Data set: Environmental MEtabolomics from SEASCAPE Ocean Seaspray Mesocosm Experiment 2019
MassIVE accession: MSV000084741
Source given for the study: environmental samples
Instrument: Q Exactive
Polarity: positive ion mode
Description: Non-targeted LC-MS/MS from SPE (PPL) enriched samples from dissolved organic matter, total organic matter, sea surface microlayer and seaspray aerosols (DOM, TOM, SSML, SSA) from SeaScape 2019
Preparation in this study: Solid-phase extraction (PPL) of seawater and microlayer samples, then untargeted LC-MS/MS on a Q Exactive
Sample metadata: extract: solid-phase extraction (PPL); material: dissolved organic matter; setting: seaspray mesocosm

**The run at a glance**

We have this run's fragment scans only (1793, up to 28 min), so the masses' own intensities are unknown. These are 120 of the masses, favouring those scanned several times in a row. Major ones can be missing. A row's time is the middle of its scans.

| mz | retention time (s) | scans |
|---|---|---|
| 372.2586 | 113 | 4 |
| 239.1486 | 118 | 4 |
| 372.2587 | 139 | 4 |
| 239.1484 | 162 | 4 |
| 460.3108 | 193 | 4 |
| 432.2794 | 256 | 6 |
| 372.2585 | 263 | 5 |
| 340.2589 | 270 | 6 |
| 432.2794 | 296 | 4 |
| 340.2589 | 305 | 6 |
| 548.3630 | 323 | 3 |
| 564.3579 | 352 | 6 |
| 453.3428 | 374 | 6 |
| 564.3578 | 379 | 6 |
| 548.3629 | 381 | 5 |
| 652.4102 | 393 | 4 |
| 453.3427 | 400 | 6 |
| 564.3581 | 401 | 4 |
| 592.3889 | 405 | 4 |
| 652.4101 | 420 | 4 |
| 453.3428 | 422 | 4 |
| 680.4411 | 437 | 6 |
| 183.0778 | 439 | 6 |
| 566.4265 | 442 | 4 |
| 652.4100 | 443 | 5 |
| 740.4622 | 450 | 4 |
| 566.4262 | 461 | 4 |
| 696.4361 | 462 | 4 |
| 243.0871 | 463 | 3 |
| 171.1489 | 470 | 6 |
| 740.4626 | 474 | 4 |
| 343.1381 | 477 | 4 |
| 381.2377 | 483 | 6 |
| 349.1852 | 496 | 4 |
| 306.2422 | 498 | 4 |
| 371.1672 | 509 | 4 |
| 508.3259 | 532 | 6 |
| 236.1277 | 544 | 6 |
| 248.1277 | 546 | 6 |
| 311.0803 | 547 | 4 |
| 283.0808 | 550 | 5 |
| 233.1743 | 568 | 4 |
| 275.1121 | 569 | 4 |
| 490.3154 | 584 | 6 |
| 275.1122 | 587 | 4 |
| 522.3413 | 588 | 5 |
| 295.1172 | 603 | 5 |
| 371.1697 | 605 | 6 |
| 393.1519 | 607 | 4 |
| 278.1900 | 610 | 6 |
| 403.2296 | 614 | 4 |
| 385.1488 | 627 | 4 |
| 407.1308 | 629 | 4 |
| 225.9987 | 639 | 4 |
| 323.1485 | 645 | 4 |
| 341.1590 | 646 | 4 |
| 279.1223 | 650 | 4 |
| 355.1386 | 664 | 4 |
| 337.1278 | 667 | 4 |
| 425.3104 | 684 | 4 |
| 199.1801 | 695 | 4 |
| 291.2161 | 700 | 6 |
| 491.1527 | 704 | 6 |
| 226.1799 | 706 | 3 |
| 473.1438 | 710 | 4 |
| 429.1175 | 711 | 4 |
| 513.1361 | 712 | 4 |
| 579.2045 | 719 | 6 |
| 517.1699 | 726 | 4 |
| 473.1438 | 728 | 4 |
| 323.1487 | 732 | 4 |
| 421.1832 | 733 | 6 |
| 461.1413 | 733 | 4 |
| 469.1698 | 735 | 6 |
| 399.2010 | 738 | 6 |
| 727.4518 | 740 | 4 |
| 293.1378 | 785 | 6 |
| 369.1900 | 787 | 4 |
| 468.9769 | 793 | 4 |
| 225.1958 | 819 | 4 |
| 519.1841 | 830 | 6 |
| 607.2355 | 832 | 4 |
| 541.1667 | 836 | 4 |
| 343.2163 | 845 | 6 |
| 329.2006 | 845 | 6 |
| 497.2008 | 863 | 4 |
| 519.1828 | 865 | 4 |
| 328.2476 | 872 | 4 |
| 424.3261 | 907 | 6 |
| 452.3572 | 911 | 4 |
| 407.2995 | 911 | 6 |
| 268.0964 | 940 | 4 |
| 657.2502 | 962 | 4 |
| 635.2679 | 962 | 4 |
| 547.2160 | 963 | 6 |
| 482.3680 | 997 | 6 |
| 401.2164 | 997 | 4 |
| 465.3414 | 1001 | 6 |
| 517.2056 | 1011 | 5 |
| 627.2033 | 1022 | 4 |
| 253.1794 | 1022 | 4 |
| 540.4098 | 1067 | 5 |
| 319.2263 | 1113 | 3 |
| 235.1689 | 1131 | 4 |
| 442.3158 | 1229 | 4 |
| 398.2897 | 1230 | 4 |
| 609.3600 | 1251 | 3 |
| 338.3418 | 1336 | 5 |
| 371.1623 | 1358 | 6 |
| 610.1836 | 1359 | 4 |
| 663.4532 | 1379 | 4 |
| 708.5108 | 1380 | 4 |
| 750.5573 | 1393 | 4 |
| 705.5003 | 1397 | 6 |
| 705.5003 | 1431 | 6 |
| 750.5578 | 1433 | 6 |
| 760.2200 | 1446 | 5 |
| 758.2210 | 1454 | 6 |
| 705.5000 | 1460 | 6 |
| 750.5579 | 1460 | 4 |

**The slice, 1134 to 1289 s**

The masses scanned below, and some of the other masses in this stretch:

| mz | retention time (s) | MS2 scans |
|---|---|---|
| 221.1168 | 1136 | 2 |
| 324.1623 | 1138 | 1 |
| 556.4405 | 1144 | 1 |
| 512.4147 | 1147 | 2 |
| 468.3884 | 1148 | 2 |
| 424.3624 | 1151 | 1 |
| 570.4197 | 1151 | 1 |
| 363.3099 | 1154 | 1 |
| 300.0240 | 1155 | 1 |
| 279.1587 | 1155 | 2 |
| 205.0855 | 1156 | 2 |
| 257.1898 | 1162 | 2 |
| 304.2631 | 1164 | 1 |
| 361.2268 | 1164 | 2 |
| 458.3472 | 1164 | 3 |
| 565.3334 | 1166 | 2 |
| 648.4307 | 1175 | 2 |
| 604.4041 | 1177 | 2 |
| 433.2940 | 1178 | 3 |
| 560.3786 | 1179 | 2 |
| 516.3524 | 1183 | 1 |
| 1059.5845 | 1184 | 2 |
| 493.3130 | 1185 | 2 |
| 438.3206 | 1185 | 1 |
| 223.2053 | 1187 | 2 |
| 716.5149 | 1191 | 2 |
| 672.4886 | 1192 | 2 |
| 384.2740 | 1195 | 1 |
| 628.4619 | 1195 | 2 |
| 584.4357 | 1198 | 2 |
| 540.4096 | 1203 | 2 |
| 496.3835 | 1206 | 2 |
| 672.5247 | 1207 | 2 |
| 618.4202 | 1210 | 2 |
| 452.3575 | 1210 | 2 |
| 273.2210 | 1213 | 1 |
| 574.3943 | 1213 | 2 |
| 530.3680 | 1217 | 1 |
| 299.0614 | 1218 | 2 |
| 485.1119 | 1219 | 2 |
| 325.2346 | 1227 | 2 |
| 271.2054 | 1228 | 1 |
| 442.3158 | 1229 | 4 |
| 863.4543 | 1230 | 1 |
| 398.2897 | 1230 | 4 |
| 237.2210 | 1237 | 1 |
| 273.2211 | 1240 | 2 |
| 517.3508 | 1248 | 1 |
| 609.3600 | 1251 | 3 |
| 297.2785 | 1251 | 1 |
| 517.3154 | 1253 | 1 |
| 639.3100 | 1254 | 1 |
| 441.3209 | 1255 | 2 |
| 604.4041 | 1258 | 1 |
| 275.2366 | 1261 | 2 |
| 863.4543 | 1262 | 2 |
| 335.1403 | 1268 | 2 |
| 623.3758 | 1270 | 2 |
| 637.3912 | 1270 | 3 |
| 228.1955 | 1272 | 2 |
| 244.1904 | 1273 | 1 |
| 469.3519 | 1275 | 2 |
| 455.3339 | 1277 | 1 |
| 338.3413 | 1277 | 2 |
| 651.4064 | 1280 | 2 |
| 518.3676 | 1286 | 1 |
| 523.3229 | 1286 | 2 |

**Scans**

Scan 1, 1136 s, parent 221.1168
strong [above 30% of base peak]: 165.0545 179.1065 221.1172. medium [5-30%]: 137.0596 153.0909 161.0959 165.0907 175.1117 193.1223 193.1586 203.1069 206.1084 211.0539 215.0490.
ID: The ion is C13H17O3+. Estimated probability 1.00.
Assigned peaks:
- 221.1172: C13H17O3+ (precursor)
- 203.1069: C13H15O2+ loss of H2O
- 193.1223: C12H17O2+ loss of CO
- 179.1065: C11H15O2+ loss of C2H2O
- 175.1117: C12H15O+ loss of CH2O2
- 165.0907: C10H13O2+ loss of C3H4O
- 165.0545: C9H9O3+ loss of C4H8
- 161.0959: C11H13O+ loss of C2H4O2
- 153.0909: C9H13O2+ loss of C4H4O
- 137.0596: C8H9O2+ loss of C5H8O

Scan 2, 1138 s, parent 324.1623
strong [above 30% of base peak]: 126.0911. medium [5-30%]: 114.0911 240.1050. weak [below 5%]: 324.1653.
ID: C17H26NO3S+; most likely C17H25NO3S as [M+H]+. No structure assigned. Estimated probability 0.81.
Assigned peaks:
- 324.1653: C17H26NO3S+ (precursor)
- 240.1050: C12H18NO2S+ loss of C5H8O
- 126.0911: C7H12NO+
- 114.0911: C6H12NO+
Possible structures for C17H25NO3S [M+H]+ (probability):
- 0.05 3-[(4-butylphenyl)sulfonylmethyl]azepan-2-one, CCCCc1ccc(S(=O)(=O)CC2CCCCNC2=O)cc1
- 0.05 3-[(4-tert-butylphenyl)sulfonylmethyl]azepan-2-one, CC(C)(C)c1ccc(S(=O)(=O)CC2CCCCNC2=O)cc1
- 0.90 other

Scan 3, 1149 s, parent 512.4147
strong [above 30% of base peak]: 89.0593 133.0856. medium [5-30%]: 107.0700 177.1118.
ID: C26H58NO8+; most likely C26H54O8 as [M+NH4]+. No structure assigned. Estimated probability 0.94.
Assigned peaks:
- 177.1118: C8H17O4+
- 133.0856: C6H13O3+
- 107.0700: C4H11O3+
- 89.0593: C4H9O2+
Possible structures for C26H54O8 [M+NH4]+ (probability):
- 0.32 Dodecylheptaglycol, CCCCCCCCCCCCOCCOCCOCCOCCOCCOCCOCCO
- 0.04 CCCCCCCCCCC(C)OCCOCCOCCOCCOCCOCCOCCO (in silico)
- 0.64 other

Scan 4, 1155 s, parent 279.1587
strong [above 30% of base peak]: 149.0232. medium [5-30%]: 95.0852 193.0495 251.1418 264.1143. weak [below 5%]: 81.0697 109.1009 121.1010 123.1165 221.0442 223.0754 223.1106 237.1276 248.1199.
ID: C16H23O4+; most likely C16H22O4 as [M+H]+. No structure assigned. Estimated probability 0.98. Likely class: Benzene and substituted derivatives.
Assigned peaks:
- 193.0495: C10H9O4+ loss of C6H14
- 149.0232: C8H5O3+
- 121.1010: C9H13+
- 95.0852: C7H11+
Possible structures for C16H22O4 [M+H]+ (probability):
- 0.14 Dibutyl phthalate, CCCCOC(=O)c1ccccc1C(=O)OCCCC
- 0.04 Octyl hydrogen phthalate, CCCCCCCCOC(=O)c1ccccc1C(=O)O
- 0.04 Diisobutyl phthalate, CC(C)COC(=O)c1ccccc1C(=O)OCC(C)C
- 0.78 other

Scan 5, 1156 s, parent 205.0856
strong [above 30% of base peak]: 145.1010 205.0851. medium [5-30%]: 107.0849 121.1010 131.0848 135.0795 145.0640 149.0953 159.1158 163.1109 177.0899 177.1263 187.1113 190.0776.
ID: The ion is C12H13O3+. Estimated probability 0.99.
Assigned peaks:
- 205.0851: C12H13O3+ (precursor)
- 177.0899: C11H13O2+ loss of CO
- 149.0953: C10H13O+ loss of C2O2
- 145.0640: C10H9O+ loss of C2H4O2
- 135.0795: C9H11O+ loss of C3H2O2
- 131.0848: C10H11+ loss of C2H2O3
- 121.1010: C9H13+ loss of C3O3
- 107.0849: C8H11+ loss of C4H2O3

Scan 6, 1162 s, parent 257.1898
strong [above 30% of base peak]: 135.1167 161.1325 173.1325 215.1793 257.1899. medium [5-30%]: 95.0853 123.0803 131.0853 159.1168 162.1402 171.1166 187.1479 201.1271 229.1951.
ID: The ion is C18H25O+. Estimated probability 1.00.
Assigned peaks:
- 257.1899: C18H25O+ (precursor)
- 229.1951: C17H25+ loss of CO
- 215.1793: C16H23+ loss of C2H2O
- 201.1271: C14H17O+ loss of C4H8
- 187.1479: C14H19+ loss of C4H6O
- 173.1325: C13H17+ loss of C5H8O
- 171.1166: C13H15+ loss of C5H10O
- 162.1402: C12H18+•
- 161.1325: C12H17+ loss of C6H8O
- 159.1168: C12H15+ loss of C6H10O
- 135.1167: C10H15+
- 131.0853: C10H11+
- 123.0803: C8H11O+
- 95.0853: C7H11+

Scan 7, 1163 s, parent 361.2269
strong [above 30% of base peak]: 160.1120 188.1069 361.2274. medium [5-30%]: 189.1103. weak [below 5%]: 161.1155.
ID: C24H29N2O+; most likely C24H28N2O as [M+H]+. No structure assigned. Estimated probability 0.96.
Assigned peaks:
- 361.2274: C24H29N2O+ (precursor)
- 188.1069: C12H14NO+
- 160.1120: C11H14N+
Possible structures for C24H28N2O [M+H]+ (probability):
- 0.26 CN1C(=CC2C(=O)C(C)(C)c3ccccc3N2C)C(C)(C)c2ccccc21
- 0.11 CN1C2=CC3(OC2C(C)(C)c2ccccc21)N(C)c1ccccc1C3(C)C
- 0.05 CN(C)c1ccc(C=C2CCCC(=Cc3ccc(N(C)C)cc3)C2=O)cc1
- 0.58 other

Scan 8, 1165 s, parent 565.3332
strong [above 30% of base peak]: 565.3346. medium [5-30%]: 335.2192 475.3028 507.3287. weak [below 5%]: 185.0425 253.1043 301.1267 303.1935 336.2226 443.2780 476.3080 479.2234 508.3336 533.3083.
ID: C29H50NaO9+; most likely C29H50O9 as [M+Na]+. No structure assigned. Estimated probability 0.96.
Assigned peaks:
- 565.3346: C29H50NaO9+ (precursor)
- 533.3083: C28H46NaO8+ loss of CH4O
- 507.3287: C27H48NaO7+ loss of C2H2O2
- 479.2234: C23H36NaO9+ loss of C6H14
- 475.3028: C26H44NaO6+ loss of C3H6O3
- 443.2780: C27H39O5+
- 335.2192: C18H32NaO4+
- 301.1267: C14H21O7+
- 253.1043: C11H18NaO5+
- 185.0425: C6H10NaO5+

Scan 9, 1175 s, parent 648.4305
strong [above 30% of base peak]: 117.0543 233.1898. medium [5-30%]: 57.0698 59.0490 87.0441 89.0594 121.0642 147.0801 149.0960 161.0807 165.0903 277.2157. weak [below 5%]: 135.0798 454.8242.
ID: C33H62NO11+; most likely C33H58O11 as [M+NH4]+. No structure assigned. Estimated probability 0.99. Likely class: Benzene and substituted derivatives.
Assigned peaks:
- 277.2157: C18H29O2+
- 233.1898: C16H25O+
- 165.0903: C10H13O2+
- 161.0807: C7H13O4+
- 149.0960: C10H13O+
- 147.0801: C10H11O+
- 135.0798: C9H11O+
- 121.0642: C8H9O+
- 117.0543: C5H9O3+
- 89.0594: C4H9O2+
- 87.0441: C4H7O2+
- 59.0490: C3H7O+
- 57.0698: C4H9+
Possible structures for C33H58O11 [M+NH4]+ (probability):
- 0.19 COC(=O)COCCOCCOCCOCCOCCOCCOCCOCCOc1ccc(C(C)(C)CC(C)(C)C)cc1 (in silico)
- 0.04 CCCCCCCCc1ccc(OCCOCCOCCOCCOCCOCCOCCOCCOCC(=O)OC)cc1
- 0.77 other

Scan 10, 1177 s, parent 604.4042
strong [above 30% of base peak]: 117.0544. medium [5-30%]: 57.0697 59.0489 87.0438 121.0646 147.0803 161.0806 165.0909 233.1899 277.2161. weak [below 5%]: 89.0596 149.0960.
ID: C31H58NO10+; most likely C31H54O10 as [M+NH4]+. No structure assigned. Estimated probability 1.00. Likely class: Benzene and substituted derivatives.
Assigned peaks:
- 277.2161: C18H29O2+
- 233.1899: C16H25O+
- 165.0909: C10H13O2+
- 161.0806: C7H13O4+
- 149.0960: C10H13O+
- 147.0803: C10H11O+
- 121.0646: C8H9O+
- 117.0544: C5H9O3+
- 87.0438: C4H7O2+
- 59.0489: C3H7O+
- 57.0697: C4H9+
Possible structures for C31H54O10 [M+NH4]+ (probability):
- 0.17 COC(=O)COCCOCCOCCOCCOCCOCCOCCOc1ccc(C(C)(C)CC(C)(C)C)cc1 (in silico)
- 0.10 CCCCCCCCc1ccc(OCCOCCOCCOCCOCCOCCOCCOCC(=O)OC)cc1
- 0.73 other

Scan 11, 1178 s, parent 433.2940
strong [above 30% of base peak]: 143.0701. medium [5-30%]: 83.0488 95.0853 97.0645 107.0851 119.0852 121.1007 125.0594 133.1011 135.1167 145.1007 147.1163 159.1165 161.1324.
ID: The ion is C26H41O5+. Estimated probability 1.00.
Assigned peaks:
- 161.1324: C12H17+
- 159.1165: C12H15+
- 147.1163: C11H15+
- 145.1007: C11H13+
- 143.0701: C7H11O3+
- 135.1167: C10H15+
- 133.1011: C10H13+
- 125.0594: C7H9O2+
- 121.1007: C9H13+
- 119.0852: C9H11+
- 107.0851: C8H11+
- 97.0645: C6H9O+
- 95.0853: C7H11+
- 83.0488: C5H7O+

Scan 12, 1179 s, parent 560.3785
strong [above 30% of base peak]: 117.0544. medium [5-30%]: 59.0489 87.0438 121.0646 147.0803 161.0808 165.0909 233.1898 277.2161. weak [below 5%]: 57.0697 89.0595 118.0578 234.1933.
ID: C29H54NO9+; most likely C29H50O9 as [M+NH4]+. No structure assigned. Estimated probability 0.98. Likely class: Benzene and substituted derivatives.
Assigned peaks:
- 277.2161: C18H29O2+
- 233.1898: C16H25O+
- 165.0909: C10H13O2+
- 161.0808: C7H13O4+
- 147.0803: C10H11O+
- 121.0646: C8H9O+
- 117.0544: C5H9O3+
- 87.0438: C4H7O2+
- 59.0489: C3H7O+
- 57.0697: C4H9+
Possible structures for C29H50O9 [M+NH4]+ (probability):
- 0.22 COC(=O)COCCOCCOCCOCCOCCOCCOc1ccc(C(C)(C)CC(C)(C)C)cc1 (in silico)
- 0.04 CCCCCCCCc1ccc(OCCOCCOCCOCCOCCOCCOCC(=O)OC)cc1
- 0.74 other

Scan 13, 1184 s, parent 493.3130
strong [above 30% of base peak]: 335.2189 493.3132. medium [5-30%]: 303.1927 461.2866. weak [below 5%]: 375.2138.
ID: C26H46NaO7+; most likely C26H46O7 as [M+Na]+. No structure assigned. Estimated probability 0.98.
Assigned peaks:
- 493.3132: C26H46NaO7+ (precursor)
- 461.2866: C25H42NaO6+ loss of CH4O
- 375.2138: C20H32NaO5+
- 335.2189: C18H32NaO4+
- 303.1927: C17H28NaO3+

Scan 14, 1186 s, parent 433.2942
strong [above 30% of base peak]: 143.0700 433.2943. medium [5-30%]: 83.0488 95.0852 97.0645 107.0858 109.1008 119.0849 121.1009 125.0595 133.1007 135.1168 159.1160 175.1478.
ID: The ion is C26H41O5+. Estimated probability 1.00.
Assigned peaks:
- 433.2943: C26H41O5+ (precursor)
- 175.1478: C13H19+
- 159.1160: C12H15+
- 143.0700: C7H11O3+
- 135.1168: C10H15+
- 133.1007: C10H13+
- 125.0595: C7H9O2+
- 121.1009: C9H13+
- 119.0849: C9H11+
- 109.1008: C8H13+
- 107.0858: C8H11+
- 97.0645: C6H9O+
- 95.0852: C7H11+
- 83.0488: C5H7O+

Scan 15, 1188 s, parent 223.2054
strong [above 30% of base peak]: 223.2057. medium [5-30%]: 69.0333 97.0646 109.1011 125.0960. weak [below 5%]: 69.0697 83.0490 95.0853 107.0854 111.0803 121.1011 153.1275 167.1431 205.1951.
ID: C15H27O+; most likely C15H26O as [M+H]+. No structure assigned. Estimated probability 0.96.
Assigned peaks:
- 223.2057: C15H27O+ (precursor)
- 205.1951: C15H25+ loss of H2O
- 167.1431: C11H19O+ loss of C4H8
- 153.1275: C10H17O+ loss of C5H10
- 125.0960: C8H13O+ loss of C7H14
- 121.1011: C9H13+
- 111.0803: C7H11O+
- 109.1011: C8H13+
- 107.0854: C8H11+
- 97.0646: C6H9O+
- 95.0853: C7H11+
- 83.0490: C5H7O+
- 69.0697: C5H9+
- 69.0333: C4H5O+
Possible structures for C15H26O [M+H]+ (probability):
- 0.43 3-heptyl-5,5-dimethylcyclohex-2-en-1-one, CCCCCCCC1=CC(=O)CC(C)(C)C1
- 0.57 other

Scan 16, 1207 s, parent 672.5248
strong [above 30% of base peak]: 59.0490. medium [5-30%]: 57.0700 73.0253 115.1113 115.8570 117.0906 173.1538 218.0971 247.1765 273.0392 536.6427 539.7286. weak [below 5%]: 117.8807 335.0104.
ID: C34H74NO11+; most likely C34H70O11 as [M+NH4]+. No structure assigned. Estimated probability 0.94. Likely class: Organooxygen compounds.
Assigned peaks:
- 173.1538: C10H21O2+
- 117.0906: C6H13O2+
- 115.1113: C7H15O+
- 59.0490: C3H7O+
- 57.0700: C4H9+
Possible structures for C34H70O11 [M+NH4]+ (probability):
- 0.20 CCCCOC(C)COC(C)COC(C)COC(C)COC(C)COC(C)COC(C)COC(C)COC(C)COC(C)CO
- 0.18 CCCCOCC(C)OCC(C)OCC(C)OCC(C)OCC(C)OCC(C)OCC(C)OCC(C)OCC(C)OCC(C)O (in silico)
- 0.62 other

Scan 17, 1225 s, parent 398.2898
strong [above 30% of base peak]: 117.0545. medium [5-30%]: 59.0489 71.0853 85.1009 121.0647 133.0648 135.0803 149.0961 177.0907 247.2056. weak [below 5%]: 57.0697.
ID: The ion is C22H40NO5+. Estimated probability 1.00.
Assigned peaks:
- 247.2056: C17H27O+
- 177.0907: C11H13O2+
- 149.0961: C10H13O+
- 135.0803: C9H11O+
- 133.0648: C9H9O+
- 121.0647: C8H9O+
- 117.0545: C5H9O3+
- 85.1009: C6H13+
- 71.0853: C5H11+
- 59.0489: C3H7O+
- 57.0697: C4H9+

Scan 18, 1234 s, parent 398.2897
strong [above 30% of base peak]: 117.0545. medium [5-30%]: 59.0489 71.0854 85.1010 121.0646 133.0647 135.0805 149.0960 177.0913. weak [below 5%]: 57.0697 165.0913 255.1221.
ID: C22H40NO5+; most likely C22H36O5 as [M+NH4]+. No structure assigned. Estimated probability 0.97. Likely class: Phenol ethers.
Assigned peaks:
- 177.0913: C11H13O2+
- 149.0960: C10H13O+
- 135.0805: C9H11O+
- 133.0647: C9H9O+
- 121.0646: C8H9O+
- 117.0545: C5H9O3+
- 85.1010: C6H13+
- 71.0854: C5H11+
- 59.0489: C3H7O+

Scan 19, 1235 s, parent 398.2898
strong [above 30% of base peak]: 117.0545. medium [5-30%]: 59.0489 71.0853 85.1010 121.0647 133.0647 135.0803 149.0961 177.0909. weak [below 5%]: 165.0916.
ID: C22H40NO5+; most likely C22H36O5 as [M+NH4]+. No structure assigned. Estimated probability 0.97. Likely class: Phenol ethers.
Assigned peaks:
- 177.0909: C11H13O2+
- 149.0961: C10H13O+
- 135.0803: C9H11O+
- 133.0647: C9H9O+
- 121.0647: C8H9O+
- 117.0545: C5H9O3+
- 85.1010: C6H13+
- 71.0853: C5H11+
- 59.0489: C3H7O+

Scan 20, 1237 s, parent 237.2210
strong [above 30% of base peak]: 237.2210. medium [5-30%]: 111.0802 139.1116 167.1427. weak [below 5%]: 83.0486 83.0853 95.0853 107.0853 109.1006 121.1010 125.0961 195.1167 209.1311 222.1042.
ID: C16H29O+; most likely C16H28O as [M+H]+. No structure assigned. Estimated probability 0.90.
Assigned peaks:
- 237.2210: C16H29O+ (precursor)
- 167.1427: C11H19O+ loss of C5H10
- 139.1116: C9H15O+ loss of C7H14
- 125.0961: C8H13O+
- 121.1010: C9H13+
- 111.0802: C7H11O+
- 109.1006: C8H13+
- 107.0853: C8H11+
- 95.0853: C7H11+
- 83.0853: C6H11+
- 83.0486: C5H7O+

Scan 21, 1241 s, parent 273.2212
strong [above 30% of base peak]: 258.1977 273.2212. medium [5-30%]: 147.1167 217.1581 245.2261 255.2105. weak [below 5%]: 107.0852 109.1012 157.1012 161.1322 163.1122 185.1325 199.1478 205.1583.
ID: The ion is C19H29O+. Estimated probability 1.00.
Assigned peaks:
- 273.2212: C19H29O+ (precursor)
- 258.1977: C18H26O+•
- 255.2105: C19H27+ loss of H2O
- 245.2261: C18H29+ loss of CO
- 217.1581: C15H21O+ loss of C4H8
- 199.1478: C15H19+ loss of C4H10O
- 147.1167: C11H15+
- 109.1012: C8H13+

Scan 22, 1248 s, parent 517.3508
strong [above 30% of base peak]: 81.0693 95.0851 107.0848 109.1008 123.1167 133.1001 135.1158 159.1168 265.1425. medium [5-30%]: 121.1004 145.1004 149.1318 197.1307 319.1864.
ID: The ion is C31H49O6+. Estimated probability 1.00.
Assigned peaks:
- 265.1425: C15H21O4+
- 159.1168: C12H15+
- 149.1318: C11H17+
- 145.1004: C11H13+
- 135.1158: C10H15+
- 133.1001: C10H13+
- 123.1167: C9H15+
- 121.1004: C9H13+
- 109.1008: C8H13+
- 107.0848: C8H11+
- 95.0851: C7H11+
- 81.0693: C6H9+

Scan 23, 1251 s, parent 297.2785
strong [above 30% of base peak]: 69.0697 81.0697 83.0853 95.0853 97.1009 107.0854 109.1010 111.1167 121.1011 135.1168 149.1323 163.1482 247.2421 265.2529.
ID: The ion is C19H37O2+. Estimated probability 1.00. Likely class: Fatty Acyls.
Assigned peaks:
- 265.2529: C18H33O+ loss of CH4O
- 247.2421: C18H31+
- 163.1482: C12H19+
- 149.1323: C11H17+
- 135.1168: C10H15+
- 121.1011: C9H13+
- 111.1167: C8H15+
- 109.1010: C8H13+
- 107.0854: C8H11+
- 97.1009: C7H13+
- 95.0853: C7H11+
- 83.0853: C6H11+
- 81.0697: C6H9+
- 69.0697: C5H9+

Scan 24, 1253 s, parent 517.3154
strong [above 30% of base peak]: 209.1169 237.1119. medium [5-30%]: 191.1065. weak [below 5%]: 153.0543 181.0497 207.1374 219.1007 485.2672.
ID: The ion is C30H45O7+. Estimated probability 0.93.
Assigned peaks:
- 237.1119: C13H17O4+
- 219.1007: C13H15O3+
- 209.1169: C12H17O3+
- 207.1374: C13H19O2+
- 191.1065: C12H15O2+
- 181.0497: C9H9O4+
- 153.0543: C8H9O3+

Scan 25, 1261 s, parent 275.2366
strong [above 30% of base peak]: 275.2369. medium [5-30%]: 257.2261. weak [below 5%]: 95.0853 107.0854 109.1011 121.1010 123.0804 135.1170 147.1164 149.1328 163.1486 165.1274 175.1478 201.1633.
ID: The ion is C19H31O+. Estimated probability 1.00.
Assigned peaks:
- 275.2369: C19H31O+ (precursor)
- 257.2261: C19H29+ loss of H2O
- 201.1633: C15H21+ loss of C4H10O
- 175.1478: C13H19+
- 165.1274: C11H17O+
- 163.1486: C12H19+
- 149.1328: C11H17+
- 147.1164: C11H15+
- 135.1170: C10H15+
- 123.0804: C8H11O+
- 121.1010: C9H13+
- 109.1011: C8H13+
- 107.0854: C8H11+
- 95.0853: C7H11+

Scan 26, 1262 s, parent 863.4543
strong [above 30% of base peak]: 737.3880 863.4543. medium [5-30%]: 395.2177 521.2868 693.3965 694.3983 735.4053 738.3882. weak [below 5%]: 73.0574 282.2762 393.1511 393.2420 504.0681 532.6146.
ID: C47H68NaO13+; most likely C47H68O13 as [M+Na]+. No structure assigned. This ion alone may not settle the call. Estimated probability 0.92.
Assigned peaks:
- 863.4543: C47H68NaO13+ (precursor)
- 737.3880: C42H57O11+
- 735.4053: C41H60NaO10+
- 521.2868: C30H42NaO6+
- 395.2177: C23H32NaO4+
- 393.2420: C26H33O3+
- 393.1511: C18H26NaO8+

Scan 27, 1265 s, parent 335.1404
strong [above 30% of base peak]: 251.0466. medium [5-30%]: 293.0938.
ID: C18H24O4P+; most likely C18H23O4P as [M+H]+. No structure assigned. Estimated probability 0.98. Likely class: Organic phosphoric acids and derivatives.
Assigned peaks:
- 293.0938: C15H18O4P+ loss of C3H6
- 251.0466: C12H12O4P+ loss of C6H12
Possible structures for C18H23O4P [M+H]+ (probability):
- 0.06 bis(2-propan-2-ylphenyl) hydrogen phosphate, CC(C)c1ccccc1OP(=O)(O)Oc1ccccc1C(C)C
- 0.06 bis(4-propan-2-ylphenyl) hydrogen phosphate, CC(C)c1ccc(OP(=O)(O)Oc2ccc(C(C)C)cc2)cc1
- 0.06 bis(3-propan-2-ylphenyl) hydrogen phosphate, CC(C)c1cccc(OP(=O)(O)Oc2cccc(C(C)C)c2)c1
- 0.82 other

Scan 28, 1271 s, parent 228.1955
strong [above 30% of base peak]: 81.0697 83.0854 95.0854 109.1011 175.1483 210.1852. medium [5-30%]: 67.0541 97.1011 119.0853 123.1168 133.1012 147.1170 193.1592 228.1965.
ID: The ion is C13H26NO2+. Estimated probability 1.00.
Assigned peaks:
- 228.1965: C13H26NO2+ (precursor)
- 210.1852: C13H24NO+ loss of H2O
- 193.1592: C13H21O+ loss of H2O + NH3
- 175.1483: C13H19+ loss of 2 H2O + NH3
- 147.1170: C11H15+
- 133.1012: C10H13+
- 123.1168: C9H15+
- 119.0853: C9H11+
- 109.1011: C8H13+
- 97.1011: C7H13+
- 95.0854: C7H11+
- 83.0854: C6H11+
- 81.0697: C6H9+
- 67.0541: C5H7+

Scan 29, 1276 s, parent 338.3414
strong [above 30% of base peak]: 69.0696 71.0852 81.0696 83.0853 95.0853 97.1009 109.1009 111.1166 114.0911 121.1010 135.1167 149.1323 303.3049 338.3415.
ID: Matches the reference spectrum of FA 22:1 amide: C22H43NO, ion [M+H]+.
Assigned peaks:
- 338.3415: C22H44NO+ (precursor)
- 303.3049: C22H39+ loss of H2O + NH3
- 149.1323: C11H17+
- 135.1167: C10H15+
- 121.1010: C9H13+
- 114.0911: C6H12NO+
- 111.1166: C8H15+
- 109.1009: C8H13+
- 97.1009: C7H13+
- 95.0853: C7H11+
- 83.0853: C6H11+
- 81.0696: C6H9+
- 71.0852: C5H11+
- 69.0696: C5H9+

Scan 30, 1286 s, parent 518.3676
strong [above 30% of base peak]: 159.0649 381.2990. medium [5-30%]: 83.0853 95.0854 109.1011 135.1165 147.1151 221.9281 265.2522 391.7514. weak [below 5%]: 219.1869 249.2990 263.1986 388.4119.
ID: C27H52NO8+; most likely C27H48O8 as [M+NH4]+. No structure assigned. Estimated probability 0.96.
Assigned peaks:
- 381.2990: C23H41O4+
- 265.2522: C18H33O+
- 159.0649: C7H11O4+
- 135.1165: C10H15+
- 109.1011: C8H13+
- 95.0854: C7H11+
- 83.0853: C6H11+
Possible structures for C27H48O8 [M+NH4]+ (probability):
- 0.45 2,3-diacetyloxypropyl 12-acetyloxyoctadecanoate, CCCCCCC(CCCCCCCCCCC(=O)OCC(COC(C)=O)OC(C)=O)OC(C)=O
- 0.07 1,3-diacetyloxypropan-2-yl 12-acetyloxyoctadecanoate, CCCCCCC(CCCCCCCCCCC(=O)OC(COC(C)=O)COC(C)=O)OC(C)=O
- 0.06 CCCCCCCC(CCCCCCCCCC(=O)OCC(COC(C)=O)OC(C)=O)OC(C)=O
- 0.04 2,3-diacetyloxypropyl 9-acetyloxyoctadecanoate, CCCCCCCCCC(CCCCCCCC(=O)OCC(COC(C)=O)OC(C)=O)OC(C)=O
- 0.03 1,3-diacetyloxypropan-2-yl 10-acetyloxyoctadecanoate, CCCCCCCCC(CCCCCCCCC(=O)OC(COC(C)=O)COC(C)=O)OC(C)=O
- 0.35 other

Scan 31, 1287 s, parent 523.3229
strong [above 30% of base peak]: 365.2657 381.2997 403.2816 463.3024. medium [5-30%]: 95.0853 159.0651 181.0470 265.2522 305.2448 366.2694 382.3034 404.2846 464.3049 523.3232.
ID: Comes out with scan 30, and the two masses fit one molecule, C27H48O8, as [M+NH4]+ there and [M+Na]+ here. Tentatively 2,3-diacetyloxypropyl 12-acetyloxyoctadecanoate, CCCCCCC(CCCCCCCCCCC(=O)OCC(COC(C)=O)OC(C)=O)OC(C)=O or a related isomer (C27H48O8, [M+Na]+). Estimated probability 0.51.
Assigned peaks:
- 523.3232: C27H48NaO8+ (precursor)
- 463.3024: C25H44NaO6+ loss of C2H4O2
- 403.2816: C23H40NaO4+
- 381.2997: C23H41O4+
- 365.2657: C20H38NaO4+
- 305.2448: C18H34NaO2+
- 265.2522: C18H33O+
- 181.0470: C7H10NaO4+
- 159.0651: C7H11O4+
- 95.0853: C7H11+
Possible structures for C27H48O8 [M+Na]+ (probability):
- 0.37 2,3-diacetyloxypropyl 12-acetyloxyoctadecanoate, CCCCCCC(CCCCCCCCCCC(=O)OCC(COC(C)=O)OC(C)=O)OC(C)=O
- 0.07 1,3-diacetyloxypropan-2-yl 12-acetyloxyoctadecanoate, CCCCCCC(CCCCCCCCCCC(=O)OC(COC(C)=O)COC(C)=O)OC(C)=O
- 0.06 CCCCCCCC(CCCCCCCCCC(=O)OCC(COC(C)=O)OC(C)=O)OC(C)=O
- 0.03 2,3-diacetyloxypropyl 3-acetyloxyoctadecanoate, CCCCCCCCCCCCCCCC(CC(=O)OCC(COC(C)=O)OC(C)=O)OC(C)=O
- 0.47 other

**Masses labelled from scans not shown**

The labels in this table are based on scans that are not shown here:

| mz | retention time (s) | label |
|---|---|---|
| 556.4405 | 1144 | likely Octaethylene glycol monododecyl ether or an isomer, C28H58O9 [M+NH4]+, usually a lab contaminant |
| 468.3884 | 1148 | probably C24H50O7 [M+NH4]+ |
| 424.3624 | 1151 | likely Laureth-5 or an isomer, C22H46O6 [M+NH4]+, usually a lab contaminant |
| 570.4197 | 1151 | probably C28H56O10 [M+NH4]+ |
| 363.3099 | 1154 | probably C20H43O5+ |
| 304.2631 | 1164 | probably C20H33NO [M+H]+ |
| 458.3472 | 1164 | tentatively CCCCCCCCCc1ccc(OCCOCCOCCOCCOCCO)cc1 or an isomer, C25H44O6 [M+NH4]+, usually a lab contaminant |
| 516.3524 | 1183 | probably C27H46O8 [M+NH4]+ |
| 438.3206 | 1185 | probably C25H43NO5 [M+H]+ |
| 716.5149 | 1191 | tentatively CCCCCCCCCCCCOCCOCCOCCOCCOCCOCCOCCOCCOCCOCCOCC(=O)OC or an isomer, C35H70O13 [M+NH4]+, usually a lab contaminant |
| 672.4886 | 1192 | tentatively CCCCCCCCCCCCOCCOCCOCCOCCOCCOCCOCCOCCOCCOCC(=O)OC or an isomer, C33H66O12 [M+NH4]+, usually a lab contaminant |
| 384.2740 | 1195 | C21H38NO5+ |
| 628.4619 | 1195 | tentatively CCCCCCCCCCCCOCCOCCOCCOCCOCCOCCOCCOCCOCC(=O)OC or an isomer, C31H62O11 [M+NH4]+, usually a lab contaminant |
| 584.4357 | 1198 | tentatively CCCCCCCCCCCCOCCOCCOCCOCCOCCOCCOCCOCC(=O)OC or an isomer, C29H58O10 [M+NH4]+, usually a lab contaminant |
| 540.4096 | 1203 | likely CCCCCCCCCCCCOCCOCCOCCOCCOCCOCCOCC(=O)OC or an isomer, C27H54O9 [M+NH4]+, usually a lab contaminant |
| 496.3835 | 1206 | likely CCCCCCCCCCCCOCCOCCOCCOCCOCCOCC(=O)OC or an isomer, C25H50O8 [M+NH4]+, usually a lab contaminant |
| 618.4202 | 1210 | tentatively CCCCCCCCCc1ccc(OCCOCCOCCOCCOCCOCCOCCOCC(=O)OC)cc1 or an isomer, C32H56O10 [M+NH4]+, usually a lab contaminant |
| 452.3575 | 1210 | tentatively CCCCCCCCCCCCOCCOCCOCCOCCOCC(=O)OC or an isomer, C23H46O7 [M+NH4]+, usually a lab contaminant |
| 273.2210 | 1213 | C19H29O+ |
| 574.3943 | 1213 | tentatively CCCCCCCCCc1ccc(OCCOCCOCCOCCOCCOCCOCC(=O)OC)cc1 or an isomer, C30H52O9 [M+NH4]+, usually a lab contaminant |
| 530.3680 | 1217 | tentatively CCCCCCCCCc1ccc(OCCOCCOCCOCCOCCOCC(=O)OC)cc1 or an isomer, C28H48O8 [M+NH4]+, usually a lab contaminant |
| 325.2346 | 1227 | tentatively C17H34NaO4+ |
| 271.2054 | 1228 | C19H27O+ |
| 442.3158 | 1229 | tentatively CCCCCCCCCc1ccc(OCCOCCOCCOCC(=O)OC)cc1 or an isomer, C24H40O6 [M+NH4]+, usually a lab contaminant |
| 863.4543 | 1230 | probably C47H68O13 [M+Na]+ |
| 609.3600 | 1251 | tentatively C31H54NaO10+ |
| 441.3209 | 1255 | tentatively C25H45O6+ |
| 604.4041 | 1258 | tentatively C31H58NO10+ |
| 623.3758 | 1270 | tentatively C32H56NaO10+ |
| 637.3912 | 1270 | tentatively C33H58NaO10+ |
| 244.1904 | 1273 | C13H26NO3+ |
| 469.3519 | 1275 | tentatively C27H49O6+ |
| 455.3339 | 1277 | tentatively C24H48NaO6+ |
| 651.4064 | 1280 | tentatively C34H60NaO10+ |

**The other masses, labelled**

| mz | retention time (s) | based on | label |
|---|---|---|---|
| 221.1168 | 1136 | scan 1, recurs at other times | C13H17O3+ (perhaps background, or a peak's tail) |
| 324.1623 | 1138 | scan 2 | probably C17H25NO3S [M+H]+ |
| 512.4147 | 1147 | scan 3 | probably C26H54O8 [M+NH4]+ |
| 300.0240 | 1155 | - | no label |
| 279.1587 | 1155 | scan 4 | probably C16H22O4 [M+H]+ |
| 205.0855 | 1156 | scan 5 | C12H13O3+ |
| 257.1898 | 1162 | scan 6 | C18H25O+ |
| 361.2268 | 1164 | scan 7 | probably C24H28N2O [M+H]+ |
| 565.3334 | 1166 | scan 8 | probably C29H50O9 [M+Na]+ |
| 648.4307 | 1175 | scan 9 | probably C33H58O11 [M+NH4]+ |
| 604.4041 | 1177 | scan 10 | probably C31H54O10 [M+NH4]+ |
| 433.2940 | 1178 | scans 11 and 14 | C26H41O5+ |
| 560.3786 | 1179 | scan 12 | probably C29H50O9 [M+NH4]+ |
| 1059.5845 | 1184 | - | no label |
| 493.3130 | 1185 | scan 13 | probably C26H46O7 [M+Na]+ |
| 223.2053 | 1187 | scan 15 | probably C15H26O [M+H]+ |
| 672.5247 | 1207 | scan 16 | probably C34H70O11 [M+NH4]+ |
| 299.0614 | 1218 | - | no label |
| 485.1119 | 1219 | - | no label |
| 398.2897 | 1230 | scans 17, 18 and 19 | probably C22H36O5 [M+NH4]+ |
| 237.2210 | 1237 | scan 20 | probably C16H28O [M+H]+ |
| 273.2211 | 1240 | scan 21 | C19H29O+ |
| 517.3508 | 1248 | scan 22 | C31H49O6+ |
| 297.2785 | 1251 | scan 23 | C19H37O2+ |
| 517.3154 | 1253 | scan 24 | C30H45O7+ |
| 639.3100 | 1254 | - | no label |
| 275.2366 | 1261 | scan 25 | C19H31O+ |
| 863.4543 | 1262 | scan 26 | probably C47H68O13 [M+Na]+ |
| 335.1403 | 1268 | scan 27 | probably C18H23O4P [M+H]+ |
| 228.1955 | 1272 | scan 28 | C13H26NO2+ |
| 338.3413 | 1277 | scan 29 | putatively FA 22:1 amide, C22H43NO [M+H]+, usually a lab contaminant |
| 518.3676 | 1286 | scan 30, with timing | probably [M+NH4]+ of the molecule that gives 523.3229 (C27H48O8) |
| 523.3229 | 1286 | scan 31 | tentatively 2,3-diacetyloxypropyl 12-acetyloxyoctadecanoate or an isomer, C27H48O8 [M+Na]+ |

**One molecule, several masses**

- At 1286 s, 2 masses probably come from one molecule, tentatively 2,3-diacetyloxypropyl 12-acetyloxyoctadecanoate or an isomer (C27H48O8): 523.3229 [M+Na]+ and 518.3676 [M+NH4]+.